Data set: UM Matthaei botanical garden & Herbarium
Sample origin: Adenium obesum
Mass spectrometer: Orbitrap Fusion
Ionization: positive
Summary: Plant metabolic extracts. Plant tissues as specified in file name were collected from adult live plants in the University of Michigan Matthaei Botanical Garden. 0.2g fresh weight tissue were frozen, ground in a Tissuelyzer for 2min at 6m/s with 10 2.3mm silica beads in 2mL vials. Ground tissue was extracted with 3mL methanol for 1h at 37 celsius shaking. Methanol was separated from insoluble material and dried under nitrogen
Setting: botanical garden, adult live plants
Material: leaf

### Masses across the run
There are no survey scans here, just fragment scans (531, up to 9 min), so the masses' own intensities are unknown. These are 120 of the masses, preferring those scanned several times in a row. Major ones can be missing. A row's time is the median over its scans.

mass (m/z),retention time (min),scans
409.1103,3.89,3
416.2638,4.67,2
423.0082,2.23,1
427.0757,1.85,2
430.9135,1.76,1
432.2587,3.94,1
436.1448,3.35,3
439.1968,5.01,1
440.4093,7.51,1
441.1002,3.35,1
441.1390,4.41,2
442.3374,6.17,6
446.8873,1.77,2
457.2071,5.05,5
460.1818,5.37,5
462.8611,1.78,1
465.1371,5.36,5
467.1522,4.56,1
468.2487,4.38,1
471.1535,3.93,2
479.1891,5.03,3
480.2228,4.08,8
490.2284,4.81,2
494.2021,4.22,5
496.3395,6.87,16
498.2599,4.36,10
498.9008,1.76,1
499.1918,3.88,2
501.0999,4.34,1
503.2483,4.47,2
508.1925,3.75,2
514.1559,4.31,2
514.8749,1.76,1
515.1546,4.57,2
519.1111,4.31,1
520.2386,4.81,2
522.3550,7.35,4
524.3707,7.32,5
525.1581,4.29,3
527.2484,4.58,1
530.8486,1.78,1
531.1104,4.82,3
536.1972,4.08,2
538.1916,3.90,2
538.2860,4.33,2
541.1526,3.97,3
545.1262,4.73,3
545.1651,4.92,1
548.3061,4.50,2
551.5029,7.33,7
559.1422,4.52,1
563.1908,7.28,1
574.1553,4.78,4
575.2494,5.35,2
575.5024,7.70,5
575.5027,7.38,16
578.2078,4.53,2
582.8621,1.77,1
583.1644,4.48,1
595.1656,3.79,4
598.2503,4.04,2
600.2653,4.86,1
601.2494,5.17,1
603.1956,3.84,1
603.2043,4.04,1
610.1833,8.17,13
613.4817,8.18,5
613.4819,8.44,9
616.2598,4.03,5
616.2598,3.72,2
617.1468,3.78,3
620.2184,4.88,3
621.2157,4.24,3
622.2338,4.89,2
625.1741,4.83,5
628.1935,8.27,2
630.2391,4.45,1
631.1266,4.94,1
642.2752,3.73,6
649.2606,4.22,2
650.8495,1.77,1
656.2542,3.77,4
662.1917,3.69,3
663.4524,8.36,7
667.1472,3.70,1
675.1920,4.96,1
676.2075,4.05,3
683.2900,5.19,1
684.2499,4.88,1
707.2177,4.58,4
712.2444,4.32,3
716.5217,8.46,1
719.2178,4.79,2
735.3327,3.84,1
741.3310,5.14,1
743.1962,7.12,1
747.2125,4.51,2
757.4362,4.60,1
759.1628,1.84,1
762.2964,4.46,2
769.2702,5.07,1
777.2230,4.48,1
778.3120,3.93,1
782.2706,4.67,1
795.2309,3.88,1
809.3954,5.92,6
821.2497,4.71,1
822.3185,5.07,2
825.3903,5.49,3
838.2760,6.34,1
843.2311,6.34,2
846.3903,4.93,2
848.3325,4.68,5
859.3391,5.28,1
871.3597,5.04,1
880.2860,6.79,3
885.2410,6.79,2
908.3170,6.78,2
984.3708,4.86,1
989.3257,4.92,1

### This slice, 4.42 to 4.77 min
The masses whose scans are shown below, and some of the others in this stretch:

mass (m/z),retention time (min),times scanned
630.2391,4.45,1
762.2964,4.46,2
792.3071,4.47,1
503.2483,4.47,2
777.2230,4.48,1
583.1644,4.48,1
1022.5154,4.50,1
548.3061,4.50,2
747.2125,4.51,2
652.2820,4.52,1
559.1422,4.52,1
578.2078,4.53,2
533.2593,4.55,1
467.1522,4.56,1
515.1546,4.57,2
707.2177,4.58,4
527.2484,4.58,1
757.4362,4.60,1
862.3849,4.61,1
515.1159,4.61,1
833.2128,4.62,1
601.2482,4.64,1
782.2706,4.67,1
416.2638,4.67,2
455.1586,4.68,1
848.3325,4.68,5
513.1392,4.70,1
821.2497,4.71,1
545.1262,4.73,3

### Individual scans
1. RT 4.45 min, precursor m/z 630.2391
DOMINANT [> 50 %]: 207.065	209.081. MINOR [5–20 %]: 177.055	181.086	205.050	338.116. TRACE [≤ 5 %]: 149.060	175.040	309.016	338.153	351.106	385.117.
C28H40NO15+; most likely C28H36O15 as [M+NH4]+. No structure assigned. Confidence 0.92.
Peak formulas, by exact mass:
- 338.116 C23H16NO2+
- 209.081 C11H13O4+
- 207.065 C11H11O4+
- 205.050 C11H9O4+
- 181.086 C10H13O3+
- 177.055 C10H9O3+
- 175.040 C10H7O3+
- 149.060 C9H9O2+

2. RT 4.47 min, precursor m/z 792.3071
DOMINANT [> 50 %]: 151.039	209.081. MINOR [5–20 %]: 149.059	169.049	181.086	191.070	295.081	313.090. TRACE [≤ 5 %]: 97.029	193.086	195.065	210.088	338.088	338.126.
C38H50NO17+; most likely C38H46O17 as [M+NH4]+. No structure assigned. This scan alone may not settle the call. Confidence 0.84.
Peak formulas, by exact mass:
- 295.081 C14H15O7+
- 209.081 C11H13O4+
- 191.070 C11H11O3+
- 181.086 C10H13O3+
- 169.049 C8H9O4+
- 151.039 C8H7O3+
- 149.059 C9H9O2+

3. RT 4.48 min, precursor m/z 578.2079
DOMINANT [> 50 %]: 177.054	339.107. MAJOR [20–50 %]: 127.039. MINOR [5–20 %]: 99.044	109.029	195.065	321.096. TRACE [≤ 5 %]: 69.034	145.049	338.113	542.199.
[M+NH4]+ of C24H32O15; a weak lead is COc1cc(C=CC(=O)OCC2OC(CO)(OC3OC(COC(C)=O)C(O)C(O)C3O)C(O)C2O)ccc1O or something close to it. Confidence 0.53. Class: Cinnamic acids and derivatives.
Peak formulas, by exact mass:
- 339.107 C16H19O8+
- 321.096 C16H17O7+
- 195.065 C10H11O4+
- 177.054 C10H9O3+
- 127.039 C6H7O3+
- 109.029 C6H5O2+
- 99.044 C5H7O2+
- 69.034 C4H5O+
Candidates for C24H32O15 [M+NH4]+, with the chance of each:
- COc1cc(C=CC(=O)OCC2OC(CO)(OC3OC(COC(C)=O)C(O)C(O)C3O)C(O)C2O)ccc1O: 23%
- other: 77%

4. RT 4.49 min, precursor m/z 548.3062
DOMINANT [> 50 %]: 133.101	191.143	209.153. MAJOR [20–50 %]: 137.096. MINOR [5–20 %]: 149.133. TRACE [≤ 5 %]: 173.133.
C26H46NO11+; most likely C26H42O11 as [M+NH4]+. No structure assigned. Confidence 0.99. Class: Fatty Acyls.
Peak formulas, by exact mass:
- 209.153 C13H21O2+
- 191.143 C13H19O+
- 149.133 C11H17+
- 137.096 C9H13O+
- 133.101 C10H13+

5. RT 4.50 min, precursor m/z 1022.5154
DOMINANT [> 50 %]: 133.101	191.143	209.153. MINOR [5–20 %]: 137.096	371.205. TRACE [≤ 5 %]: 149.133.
Ion formula probably C48H80NO22+. Confidence 0.78.
Peak formulas, by exact mass:
- 371.205 C19H31O7+
- 209.153 C13H21O2+
- 191.143 C13H19O+
- 149.133 C11H17+
- 137.096 C9H13O+
- 133.101 C10H13+

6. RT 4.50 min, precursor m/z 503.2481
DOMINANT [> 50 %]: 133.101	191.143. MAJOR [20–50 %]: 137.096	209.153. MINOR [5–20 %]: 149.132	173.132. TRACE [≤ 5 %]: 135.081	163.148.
Ion formula C24H39O11+; adduct and structure open. Confidence 1.00. Class: Fatty Acyls.
Peak formulas, by exact mass:
- 209.153 C13H21O2+
- 191.143 C13H19O+
- 173.132 C13H17+
- 163.148 C12H19+
- 149.132 C11H17+
- 137.096 C9H13O+
- 135.081 C9H11O+
- 133.101 C10H13+

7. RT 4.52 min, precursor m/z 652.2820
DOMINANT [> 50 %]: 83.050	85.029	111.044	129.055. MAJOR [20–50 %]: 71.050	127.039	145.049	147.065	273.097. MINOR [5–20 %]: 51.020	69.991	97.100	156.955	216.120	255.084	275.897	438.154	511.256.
C28H46NO16+; most likely C28H42O16 as [M+NH4]+. No structure assigned. Confidence 0.98.
Peak formulas, by exact mass:
- 511.256 C26H39O10+
- 273.097 C12H17O7+
- 147.065 C6H11O4+
- 145.049 C6H9O4+
- 129.055 C6H9O3+
- 127.039 C6H7O3+
- 111.044 C6H7O2+
- 85.029 C4H5O2+
- 83.050 C5H7O+
- 71.050 C4H7O+

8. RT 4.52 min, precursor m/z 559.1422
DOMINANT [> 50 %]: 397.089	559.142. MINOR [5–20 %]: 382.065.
Ion formula probably C25H28NaO13+. Confidence 0.82.
Peak formulas, by exact mass:
- 559.142 precursor
- 397.089 C19H18NaO8+
- 382.065 C18H15NaO8+•
Candidates for C25H28O13 [M+Na]+, with the chance of each:
- Caviunin 7-O-glucoside, COc1cc(OC)c(-c2coc3cc(OC4OC(CO)C(O)C(O)C4O)c(OC)c(O)c3c2=O)cc1OC: 22%
- Galactobuxin, COc1cc(-c2oc3cc(OC)c(OC)c(O)c3c(=O)c2OC)ccc1OC1OC(CO)C(O)C(O)C1O: 15%
- 3,6,7,4'-tetramethylquercetagetin 3'-O-glucoside, COc1ccc(-c2oc3cc(OC)c(OC)c(O)c3c(=O)c2OC)cc1OC1OC(CO)C(O)C(O)C1O: 6%
- COc1cc(O)c2c(=O)c(OC)c(-c3cc(OC)c(OC)cc3OC3OC(CO)C(O)C(O)C3O)oc2c1: 5%
- COc1cc(-c2coc3cc(OC4OC(CO)C(O)C(O)C4O)c(OC)c(O)c3c2=O)cc(OC)c1OC: 5%
- other: 47%

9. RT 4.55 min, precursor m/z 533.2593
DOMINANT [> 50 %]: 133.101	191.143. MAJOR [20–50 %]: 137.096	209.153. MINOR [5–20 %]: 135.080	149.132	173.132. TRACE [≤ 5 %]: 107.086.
[M+H]+ of C25H40O12; a weak lead is CC1=CC(=O)CC(C)(C)C1C=CC(C)OC1OC(CO)C(O)C(O)C1OC1OC(CO)C(O)C(O)C1O or something close to it. Confidence 0.51. Class: Fatty Acyls.
Peak formulas, by exact mass:
- 209.153 C13H21O2+
- 191.143 C13H19O+
- 173.132 C13H17+
- 149.132 C11H17+
- 137.096 C9H13O+
- 135.080 C9H11O+
- 133.101 C10H13+
Candidates for C25H40O12 [M+H]+, with the chance of each:
- CC1=CC(=O)CC(C)(C)C1C=CC(C)OC1OC(CO)C(O)C(O)C1OC1OC(CO)C(O)C(O)C1O: 12%
- CC1=CC(=O)CC(C)(C)C1C=CC(C)OC1OC(COC2OC(CO)C(O)C(O)C2O)C(O)C(O)C1O: 11%
- other: 77%

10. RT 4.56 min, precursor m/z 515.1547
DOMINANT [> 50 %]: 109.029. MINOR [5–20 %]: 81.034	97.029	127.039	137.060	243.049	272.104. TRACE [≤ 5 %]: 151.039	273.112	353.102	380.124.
Low-mass fragments fit 109.029 C6H5O2+, 97.029 C5H5O2+, 81.034 C5H5O+.

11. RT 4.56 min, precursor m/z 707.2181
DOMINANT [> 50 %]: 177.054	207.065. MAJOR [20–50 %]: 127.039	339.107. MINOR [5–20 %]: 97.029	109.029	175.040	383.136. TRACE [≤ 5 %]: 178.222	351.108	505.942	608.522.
Ion formula C33H39O17+; adduct and structure open. Confidence 0.98. Class: Cinnamic acids and derivatives.
Peak formulas, by exact mass:
- 383.136 C18H23O9+
- 351.108 C17H19O8+
- 339.107 C16H19O8+
- 207.065 C11H11O4+
- 177.054 C10H9O3+
- 175.040 C10H7O3+
- 127.039 C6H7O3+
- 109.029 C6H5O2+
- 97.029 C5H5O2+
Candidates for C33H40O18 [M+H-H2O]+, with the chance of each:
- 2-Feruloyl-1-sinapoylgentiobiose, COc1cc(C=CC(=O)OC2C(OC(=O)C=Cc3cc(OC)c(O)c(OC)c3)OC(COC3OC(CO)C(O)C(O)C3O)C(O)C2O)ccc1O: 8%
- COc1cc(C=CC(=O)OC2C(O)C(CO)OC(OC3(CO)OC(COC(=O)C=Cc4cc(OC)c(O)c(OC)c4)C(O)C3O)C2O)ccc1O: 6%
- COc1cc(C=CC(=O)OCC2OC(CO)(OC3OC(CO)C(O)C(OC(=O)C=Cc4cc(OC)c(O)c(OC)c4)C3O)C(O)C2O)ccc1O: 5%
- Arillanin A, COc1cc(C=CC(=O)OC2C(O)C(CO)OC2(CO)OC2OC(COC(=O)C=Cc3cc(OC)c(O)c(OC)c3)C(O)C(O)C2O)ccc1O: 3%
- other: 78%

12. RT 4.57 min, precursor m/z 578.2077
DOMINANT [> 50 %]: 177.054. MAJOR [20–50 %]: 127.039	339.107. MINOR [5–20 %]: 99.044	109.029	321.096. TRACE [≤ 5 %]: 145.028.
[M+NH4]+ of C24H32O15; a weak lead is COc1cc(C=CC(=O)OCC2OC(CO)(OC3OC(COC(C)=O)C(O)C(O)C3O)C(O)C2O)ccc1O or something close to it. Confidence 0.53.
Peak formulas, by exact mass:
- 339.107 C16H19O8+
- 321.096 C16H17O7+
- 177.054 C10H9O3+
- 145.028 C9H5O2+
- 127.039 C6H7O3+
- 109.029 C6H5O2+
- 99.044 C5H7O2+
Candidates for C24H32O15 [M+NH4]+, with the chance of each:
- COc1cc(C=CC(=O)OCC2OC(CO)(OC3OC(COC(C)=O)C(O)C(O)C3O)C(O)C2O)ccc1O: 23%
- other: 77%

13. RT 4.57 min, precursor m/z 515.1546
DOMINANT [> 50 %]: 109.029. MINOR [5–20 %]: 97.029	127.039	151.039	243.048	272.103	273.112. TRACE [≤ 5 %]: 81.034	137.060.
Low-mass fragments fit 109.029 C6H5O2+, 97.029 C5H5O2+.

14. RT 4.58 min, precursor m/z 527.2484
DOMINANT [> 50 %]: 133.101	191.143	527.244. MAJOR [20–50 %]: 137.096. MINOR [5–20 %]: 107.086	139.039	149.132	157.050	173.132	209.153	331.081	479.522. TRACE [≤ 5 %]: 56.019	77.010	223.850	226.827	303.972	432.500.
Candidate ion formulas, none certain: C26H39O11+, score 0.82. If right, neutral C26H38O11, [M+H]+. Assuming C26H39O11+: fragment formulas: 209.153 C13H21O2+, 191.143 C13H19O+, 173.132 C13H17+, 157.050 C7H9O4+, 149.132 C11H17+, 139.039 C7H7O3+, 137.096 C9H13O+, 133.101 C10H13+, 107.086 C8H11+.

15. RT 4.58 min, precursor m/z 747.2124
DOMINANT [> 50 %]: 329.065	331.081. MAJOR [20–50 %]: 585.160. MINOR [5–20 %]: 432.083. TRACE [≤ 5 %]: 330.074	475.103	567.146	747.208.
Ion formula probably C33H40NaO18+. This scan alone may not settle the call. Confidence 0.71.
Candidates for C33H40O18 [M+Na]+, with the chance of each:
- COc1cc(C=CC(=O)OC2C(O)C(CO)OC2(COC(=O)C=Cc2cc(OC)c(O)c(OC)c2)OC2OC(CO)C(O)C(O)C2O)ccc1O: 12%
- Arillanin A, COc1cc(C=CC(=O)OC2C(O)C(CO)OC2(CO)OC2OC(COC(=O)C=Cc3cc(OC)c(O)c(OC)c3)C(O)C(O)C2O)ccc1O: 7%
- 2-Feruloyl-1-sinapoylgentiobiose, COc1cc(C=CC(=O)OC2C(OC(=O)C=Cc3cc(OC)c(O)c(OC)c3)OC(COC3OC(CO)C(O)C(O)C3O)C(O)C2O)ccc1O: 7%
- COc1cc(C=CC(=O)OC2C(O)C(CO)OC(OC3(CO)OC(COC(=O)C=Cc4cc(OC)c(O)c(OC)c4)C(O)C3O)C2O)ccc1O: 4%
- COc1cc(C=CC(=O)OCC2(OC3OC(CO)C(O)C(O)C3O)OC(CO)C(O)C2OC(=O)C=Cc2cc(OC)c(O)c(OC)c2)ccc1O: 3%
- other: 67%

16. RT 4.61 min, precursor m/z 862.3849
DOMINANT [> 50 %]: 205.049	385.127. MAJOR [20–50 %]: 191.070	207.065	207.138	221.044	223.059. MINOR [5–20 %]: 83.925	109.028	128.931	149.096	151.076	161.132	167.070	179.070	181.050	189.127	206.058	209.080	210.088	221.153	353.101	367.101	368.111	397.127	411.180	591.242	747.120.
Low-mass fragments fit 161.132 C12H17+, 149.096 C10H13O+.

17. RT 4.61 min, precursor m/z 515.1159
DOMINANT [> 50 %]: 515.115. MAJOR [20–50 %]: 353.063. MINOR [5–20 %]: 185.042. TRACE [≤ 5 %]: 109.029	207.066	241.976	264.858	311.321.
C23H24NaO12+; most likely C23H24O12 as [M+Na]+. No structure assigned. Confidence 0.92.
Peak formulas, by exact mass:
- 515.115 precursor
- 353.063 C17H14NaO7+
- 185.042 C6H10NaO5+
- 109.029 C6H5O2+

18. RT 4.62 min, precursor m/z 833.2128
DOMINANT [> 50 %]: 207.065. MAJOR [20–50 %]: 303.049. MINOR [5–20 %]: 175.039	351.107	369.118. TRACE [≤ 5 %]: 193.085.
[M+H]+ of C38H40O21; a weak lead is Quercetin 3-(6'''-sinapylglucosyl)(1->2)-galactoside, COc1cc(C=CC(=O)OCC2OC(OC3C(Oc4c(-c5ccc(O)c(O)c5)oc5cc(O)cc(O)c5c4=O)OC(CO)C(O)C3O)C(O)C(O)C2O)cc(OC)c1O or something close to it. Confidence 0.53.
Peak formulas, by exact mass:
- 369.118 C17H21O9+
- 351.107 C17H19O8+
- 303.049 C15H11O7+
- 207.065 C11H11O4+
- 175.039 C10H7O3+
Candidates for C38H40O21 [M+H]+, with the chance of each:
- Quercetin 3-(6'''-sinapylglucosyl)(1->2)-galactoside, COc1cc(C=CC(=O)OCC2OC(OC3C(Oc4c(-c5ccc(O)c(O)c5)oc5cc(O)cc(O)c5c4=O)OC(CO)C(O)C3O)C(O)C(O)C2O)cc(OC)c1O: 22%
- COc1cc(C=CC(=O)OC2C(OC3C(Oc4c(-c5ccc(O)c(O)c5)oc5cc(O)cc(O)c5c4=O)OC(CO)C(O)C3O)OC(CO)C(O)C2O)cc(OC)c1O (in silico): 4%
- COc1cc(C=CC(=O)OCC2OC(Oc3c(-c4ccc(O)c(O)c4)oc4cc(O)cc(O)c4c3=O)C(OC3OC(CO)C(O)C(O)C3O)C(O)C2O)cc(OC)c1O (in silico): 4%
- other: 70%

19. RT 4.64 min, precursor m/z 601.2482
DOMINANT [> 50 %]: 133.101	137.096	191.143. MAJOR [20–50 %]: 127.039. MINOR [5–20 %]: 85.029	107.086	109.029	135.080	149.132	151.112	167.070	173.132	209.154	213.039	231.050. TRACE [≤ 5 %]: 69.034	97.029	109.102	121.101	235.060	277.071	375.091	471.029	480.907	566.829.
C28H41O14+; most likely C28H40O14 as [M+H]+. No structure assigned. Confidence 0.86.
Peak formulas, by exact mass:
- 231.050 C9H11O7+
- 213.039 C9H9O6+
- 209.154 C13H21O2+
- 191.143 C13H19O+
- 173.132 C13H17+
- 167.070 C9H11O3+
- 151.112 C10H15O+
- 149.132 C11H17+
- 137.096 C9H13O+
- 135.080 C9H11O+
- 133.101 C10H13+
- 127.039 C6H7O3+
- 121.101 C9H13+
- 109.102 C8H13+
- 109.029 C6H5O2+
- 107.086 C8H11+
- 97.029 C5H5O2+
- 85.029 C4H5O2+
- 69.034 C4H5O+
Candidates for C28H40O14 [M+H]+, with the chance of each:
- CC1=CC(=O)CC(C)(C)C1C=CC(C)OC1OC(COC(=O)CC(=O)O)C(O)C(OC(=O)CC(C)(O)CC(=O)O)C1O (in silico): 15%
- other: 85%

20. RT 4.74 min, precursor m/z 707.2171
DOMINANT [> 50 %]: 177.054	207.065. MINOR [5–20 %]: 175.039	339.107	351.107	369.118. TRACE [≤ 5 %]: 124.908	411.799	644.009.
Ion formula C33H39O17+; adduct and structure open. Confidence 0.98. Class: Cinnamic acids and derivatives.
Peak formulas, by exact mass:
- 369.118 C17H21O9+
- 351.107 C17H19O8+
- 339.107 C16H19O8+
- 207.065 C11H11O4+
- 177.054 C10H9O3+
- 175.039 C10H7O3+
Candidates for C33H40O18 [M+H-H2O]+, with the chance of each:
- 2-Feruloyl-1-sinapoylgentiobiose, COc1cc(C=CC(=O)OC2C(OC(=O)C=Cc3cc(OC)c(O)c(OC)c3)OC(COC3OC(CO)C(O)C(O)C3O)C(O)C2O)ccc1O: 8%
- COc1cc(C=CC(=O)OC2C(O)C(CO)OC(OC3(CO)OC(COC(=O)C=Cc4cc(OC)c(O)c(OC)c4)C(O)C3O)C2O)ccc1O: 6%
- COc1cc(C=CC(=O)OCC2OC(CO)(OC3OC(CO)C(O)C(OC(=O)C=Cc4cc(OC)c(O)c(OC)c4)C3O)C(O)C2O)ccc1O: 5%
- Arillanin A, COc1cc(C=CC(=O)OC2C(O)C(CO)OC2(CO)OC2OC(COC(=O)C=Cc3cc(OC)c(O)c(OC)c3)C(O)C(O)C2O)ccc1O: 3%
- other: 78%

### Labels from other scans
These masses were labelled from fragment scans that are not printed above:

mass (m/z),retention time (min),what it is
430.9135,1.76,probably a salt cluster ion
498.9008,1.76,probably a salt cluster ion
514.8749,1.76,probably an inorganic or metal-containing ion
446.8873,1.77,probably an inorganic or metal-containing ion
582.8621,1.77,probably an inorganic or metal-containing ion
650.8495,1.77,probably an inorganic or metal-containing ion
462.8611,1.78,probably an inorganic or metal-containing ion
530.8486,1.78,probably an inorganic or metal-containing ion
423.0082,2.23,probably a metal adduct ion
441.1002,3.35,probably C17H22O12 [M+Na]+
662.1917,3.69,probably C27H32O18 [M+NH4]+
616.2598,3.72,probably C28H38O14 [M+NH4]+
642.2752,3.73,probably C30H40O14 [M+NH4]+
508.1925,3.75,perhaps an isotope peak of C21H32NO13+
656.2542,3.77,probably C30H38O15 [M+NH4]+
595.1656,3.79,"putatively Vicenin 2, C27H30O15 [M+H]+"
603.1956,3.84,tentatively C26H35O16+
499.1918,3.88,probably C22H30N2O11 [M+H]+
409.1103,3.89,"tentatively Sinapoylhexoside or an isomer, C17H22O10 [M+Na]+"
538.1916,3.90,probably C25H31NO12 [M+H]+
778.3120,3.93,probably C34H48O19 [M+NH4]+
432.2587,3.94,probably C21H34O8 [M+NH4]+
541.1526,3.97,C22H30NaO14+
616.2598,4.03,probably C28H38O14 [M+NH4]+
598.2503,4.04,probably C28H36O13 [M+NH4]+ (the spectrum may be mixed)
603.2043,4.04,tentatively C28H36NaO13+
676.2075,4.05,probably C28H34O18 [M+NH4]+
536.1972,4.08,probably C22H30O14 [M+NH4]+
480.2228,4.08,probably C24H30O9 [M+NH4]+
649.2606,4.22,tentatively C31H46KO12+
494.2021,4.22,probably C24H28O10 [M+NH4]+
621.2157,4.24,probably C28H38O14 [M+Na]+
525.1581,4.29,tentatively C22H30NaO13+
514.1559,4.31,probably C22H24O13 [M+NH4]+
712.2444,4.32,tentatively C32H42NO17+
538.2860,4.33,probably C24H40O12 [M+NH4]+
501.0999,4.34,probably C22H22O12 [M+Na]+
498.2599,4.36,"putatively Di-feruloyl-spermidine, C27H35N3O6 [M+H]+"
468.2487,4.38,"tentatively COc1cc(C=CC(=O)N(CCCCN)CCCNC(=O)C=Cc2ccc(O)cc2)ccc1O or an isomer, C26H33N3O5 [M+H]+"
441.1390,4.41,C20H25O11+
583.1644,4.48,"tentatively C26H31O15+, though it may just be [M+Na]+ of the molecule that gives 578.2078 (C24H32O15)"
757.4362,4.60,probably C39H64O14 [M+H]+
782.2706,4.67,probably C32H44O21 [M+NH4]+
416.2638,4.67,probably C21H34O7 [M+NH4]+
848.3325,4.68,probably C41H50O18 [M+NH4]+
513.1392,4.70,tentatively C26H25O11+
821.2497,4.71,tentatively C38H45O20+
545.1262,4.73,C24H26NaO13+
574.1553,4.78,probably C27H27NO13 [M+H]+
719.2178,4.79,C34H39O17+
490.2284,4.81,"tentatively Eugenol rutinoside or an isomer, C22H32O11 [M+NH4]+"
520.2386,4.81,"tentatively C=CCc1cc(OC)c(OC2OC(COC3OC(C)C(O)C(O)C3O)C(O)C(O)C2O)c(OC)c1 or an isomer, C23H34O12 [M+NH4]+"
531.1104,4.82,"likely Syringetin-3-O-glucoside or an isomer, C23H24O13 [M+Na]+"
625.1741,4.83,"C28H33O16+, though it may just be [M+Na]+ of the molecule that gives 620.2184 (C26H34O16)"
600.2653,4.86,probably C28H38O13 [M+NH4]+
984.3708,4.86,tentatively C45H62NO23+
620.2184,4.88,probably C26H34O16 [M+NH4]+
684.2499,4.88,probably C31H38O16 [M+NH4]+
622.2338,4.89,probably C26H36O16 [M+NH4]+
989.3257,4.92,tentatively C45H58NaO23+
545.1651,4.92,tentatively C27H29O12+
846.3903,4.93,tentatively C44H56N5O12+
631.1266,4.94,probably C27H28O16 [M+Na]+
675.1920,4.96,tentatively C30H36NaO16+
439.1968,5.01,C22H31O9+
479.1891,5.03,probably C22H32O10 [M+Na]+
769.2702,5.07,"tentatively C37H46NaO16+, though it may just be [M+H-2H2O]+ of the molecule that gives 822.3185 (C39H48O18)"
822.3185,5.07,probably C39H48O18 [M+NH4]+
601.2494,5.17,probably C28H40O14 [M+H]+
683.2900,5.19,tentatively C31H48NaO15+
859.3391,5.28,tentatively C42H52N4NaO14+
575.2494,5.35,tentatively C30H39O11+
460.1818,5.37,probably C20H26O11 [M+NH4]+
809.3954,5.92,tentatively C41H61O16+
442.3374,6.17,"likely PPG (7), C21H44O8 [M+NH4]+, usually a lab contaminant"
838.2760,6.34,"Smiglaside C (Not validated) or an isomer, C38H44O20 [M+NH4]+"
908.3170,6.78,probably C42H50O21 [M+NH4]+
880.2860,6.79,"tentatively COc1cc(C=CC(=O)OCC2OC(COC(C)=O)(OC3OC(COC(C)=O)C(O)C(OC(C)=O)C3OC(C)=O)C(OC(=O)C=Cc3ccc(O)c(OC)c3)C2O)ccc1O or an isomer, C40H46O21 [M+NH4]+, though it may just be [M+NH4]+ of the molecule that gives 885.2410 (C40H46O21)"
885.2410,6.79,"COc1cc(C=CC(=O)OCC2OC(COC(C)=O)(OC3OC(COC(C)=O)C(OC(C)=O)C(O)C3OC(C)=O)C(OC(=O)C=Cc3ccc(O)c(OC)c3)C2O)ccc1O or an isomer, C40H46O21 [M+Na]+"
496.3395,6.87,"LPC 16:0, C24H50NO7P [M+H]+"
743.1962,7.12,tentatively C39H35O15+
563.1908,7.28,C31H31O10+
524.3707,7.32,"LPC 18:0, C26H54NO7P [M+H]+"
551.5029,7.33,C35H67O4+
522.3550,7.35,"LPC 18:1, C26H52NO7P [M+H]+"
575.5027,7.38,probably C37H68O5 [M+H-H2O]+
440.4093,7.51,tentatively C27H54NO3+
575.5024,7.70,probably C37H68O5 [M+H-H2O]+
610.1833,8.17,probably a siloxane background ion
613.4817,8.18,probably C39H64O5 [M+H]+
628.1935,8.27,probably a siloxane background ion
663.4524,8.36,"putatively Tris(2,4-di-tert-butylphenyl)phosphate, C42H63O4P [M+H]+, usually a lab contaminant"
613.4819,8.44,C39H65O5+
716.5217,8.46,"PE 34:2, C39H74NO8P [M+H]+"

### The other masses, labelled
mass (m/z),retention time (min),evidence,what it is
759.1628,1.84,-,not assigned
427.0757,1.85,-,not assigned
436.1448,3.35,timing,probably [M+NH4]+ of the molecule that gives 441.1002 (C17H22O12)
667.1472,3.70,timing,probably [M+Na]+ of the molecule that gives 662.1917 (C27H32O18)
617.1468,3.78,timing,probably [M+Na]+ of the molecule that gives 595.1656 (putatively Vicenin 2)
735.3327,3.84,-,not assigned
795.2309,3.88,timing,probably [2M+Na]+ of the molecule that gives 409.1103 (tentatively Sinapoylhexoside or an isomer)
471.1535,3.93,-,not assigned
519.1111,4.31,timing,probably [M+Na]+ of the molecule that gives 514.1559 (C22H24O13)
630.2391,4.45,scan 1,probably C28H36O15 [M+NH4]+
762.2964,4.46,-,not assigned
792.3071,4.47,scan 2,probably C38H46O17 [M+NH4]+
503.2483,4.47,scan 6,C24H39O11+
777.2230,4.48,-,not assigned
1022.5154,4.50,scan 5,tentatively C48H80NO22+
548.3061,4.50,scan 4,probably C26H42O11 [M+NH4]+
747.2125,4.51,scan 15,tentatively C33H40NaO18+
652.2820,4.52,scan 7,probably C28H42O16 [M+NH4]+
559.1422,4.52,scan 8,tentatively C25H28NaO13+
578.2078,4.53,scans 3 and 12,"tentatively COc1cc(C=CC(=O)OCC2OC(CO)(OC3OC(COC(C)=O)C(O)C(O)C3O)C(O)C2O)ccc1O or an isomer, C24H32O15 [M+NH4]+"
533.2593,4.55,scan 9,"tentatively CC1=CC(=O)CC(C)(C)C1C=CC(C)OC1OC(CO)C(O)C(O)C1OC1OC(CO)C(O)C(O)C1O or an isomer, C25H40O12 [M+H]+"
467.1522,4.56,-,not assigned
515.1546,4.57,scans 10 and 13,not assigned
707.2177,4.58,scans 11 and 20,C33H39O17+
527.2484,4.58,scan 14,not assigned
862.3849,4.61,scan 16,not assigned
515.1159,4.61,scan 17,probably C23H24O12 [M+Na]+
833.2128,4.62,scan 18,"tentatively Quercetin 3-(6'''-sinapylglucosyl)(1->2)-galactoside or an isomer, C38H40O21 [M+H]+"
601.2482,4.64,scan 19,probably C28H40O14 [M+H]+
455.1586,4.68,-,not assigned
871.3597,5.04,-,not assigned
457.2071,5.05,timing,probably [M+H]+ of the molecule that gives 479.1891 (C22H32O10)
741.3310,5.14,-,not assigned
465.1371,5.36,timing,probably [M+Na]+ of the molecule that gives 460.1818 (C20H26O11)
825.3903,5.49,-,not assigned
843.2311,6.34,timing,probably [M+Na]+ of the molecule that gives 838.2760 (Smiglaside C (Not validated) or an isomer)

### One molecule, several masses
- At 3.35 min, 2 masses probably come from one molecule, C17H22O12: 441.1002 [M+Na]+ and 436.1448 [M+NH4]+.
- At 3.69 min, 2 masses probably come from one molecule, C27H32O18: 662.1917 [M+NH4]+ and 667.1472 [M+Na]+.
- At 3.79 min, 2 masses probably come from one molecule, putatively Vicenin 2 (C27H30O15): 595.1656 [M+H]+ and 617.1468 [M+Na]+.
- At 3.89 min, 2 masses probably come from one molecule, tentatively Sinapoylhexoside or an isomer (C17H22O10): 409.1103 [M+Na]+ and 795.2309 [2M+Na]+.
- At 4.31 min, 2 masses probably come from one molecule, C22H24O13: 514.1559 [M+NH4]+ and 519.1111 [M+Na]+.
- At 5.03 min, 2 masses probably come from one molecule, C22H32O10: 479.1891 [M+Na]+ and 457.2071 [M+H]+.
- At 5.37 min, 2 masses probably come from one molecule, C20H26O11: 460.1818 [M+NH4]+ and 465.1371 [M+Na]+.
- At 6.34 min, 2 masses probably come from one molecule, Smiglaside C (Not validated) or an isomer (C38H44O20): 838.2760 [M+NH4]+ and 843.2311 [M+Na]+.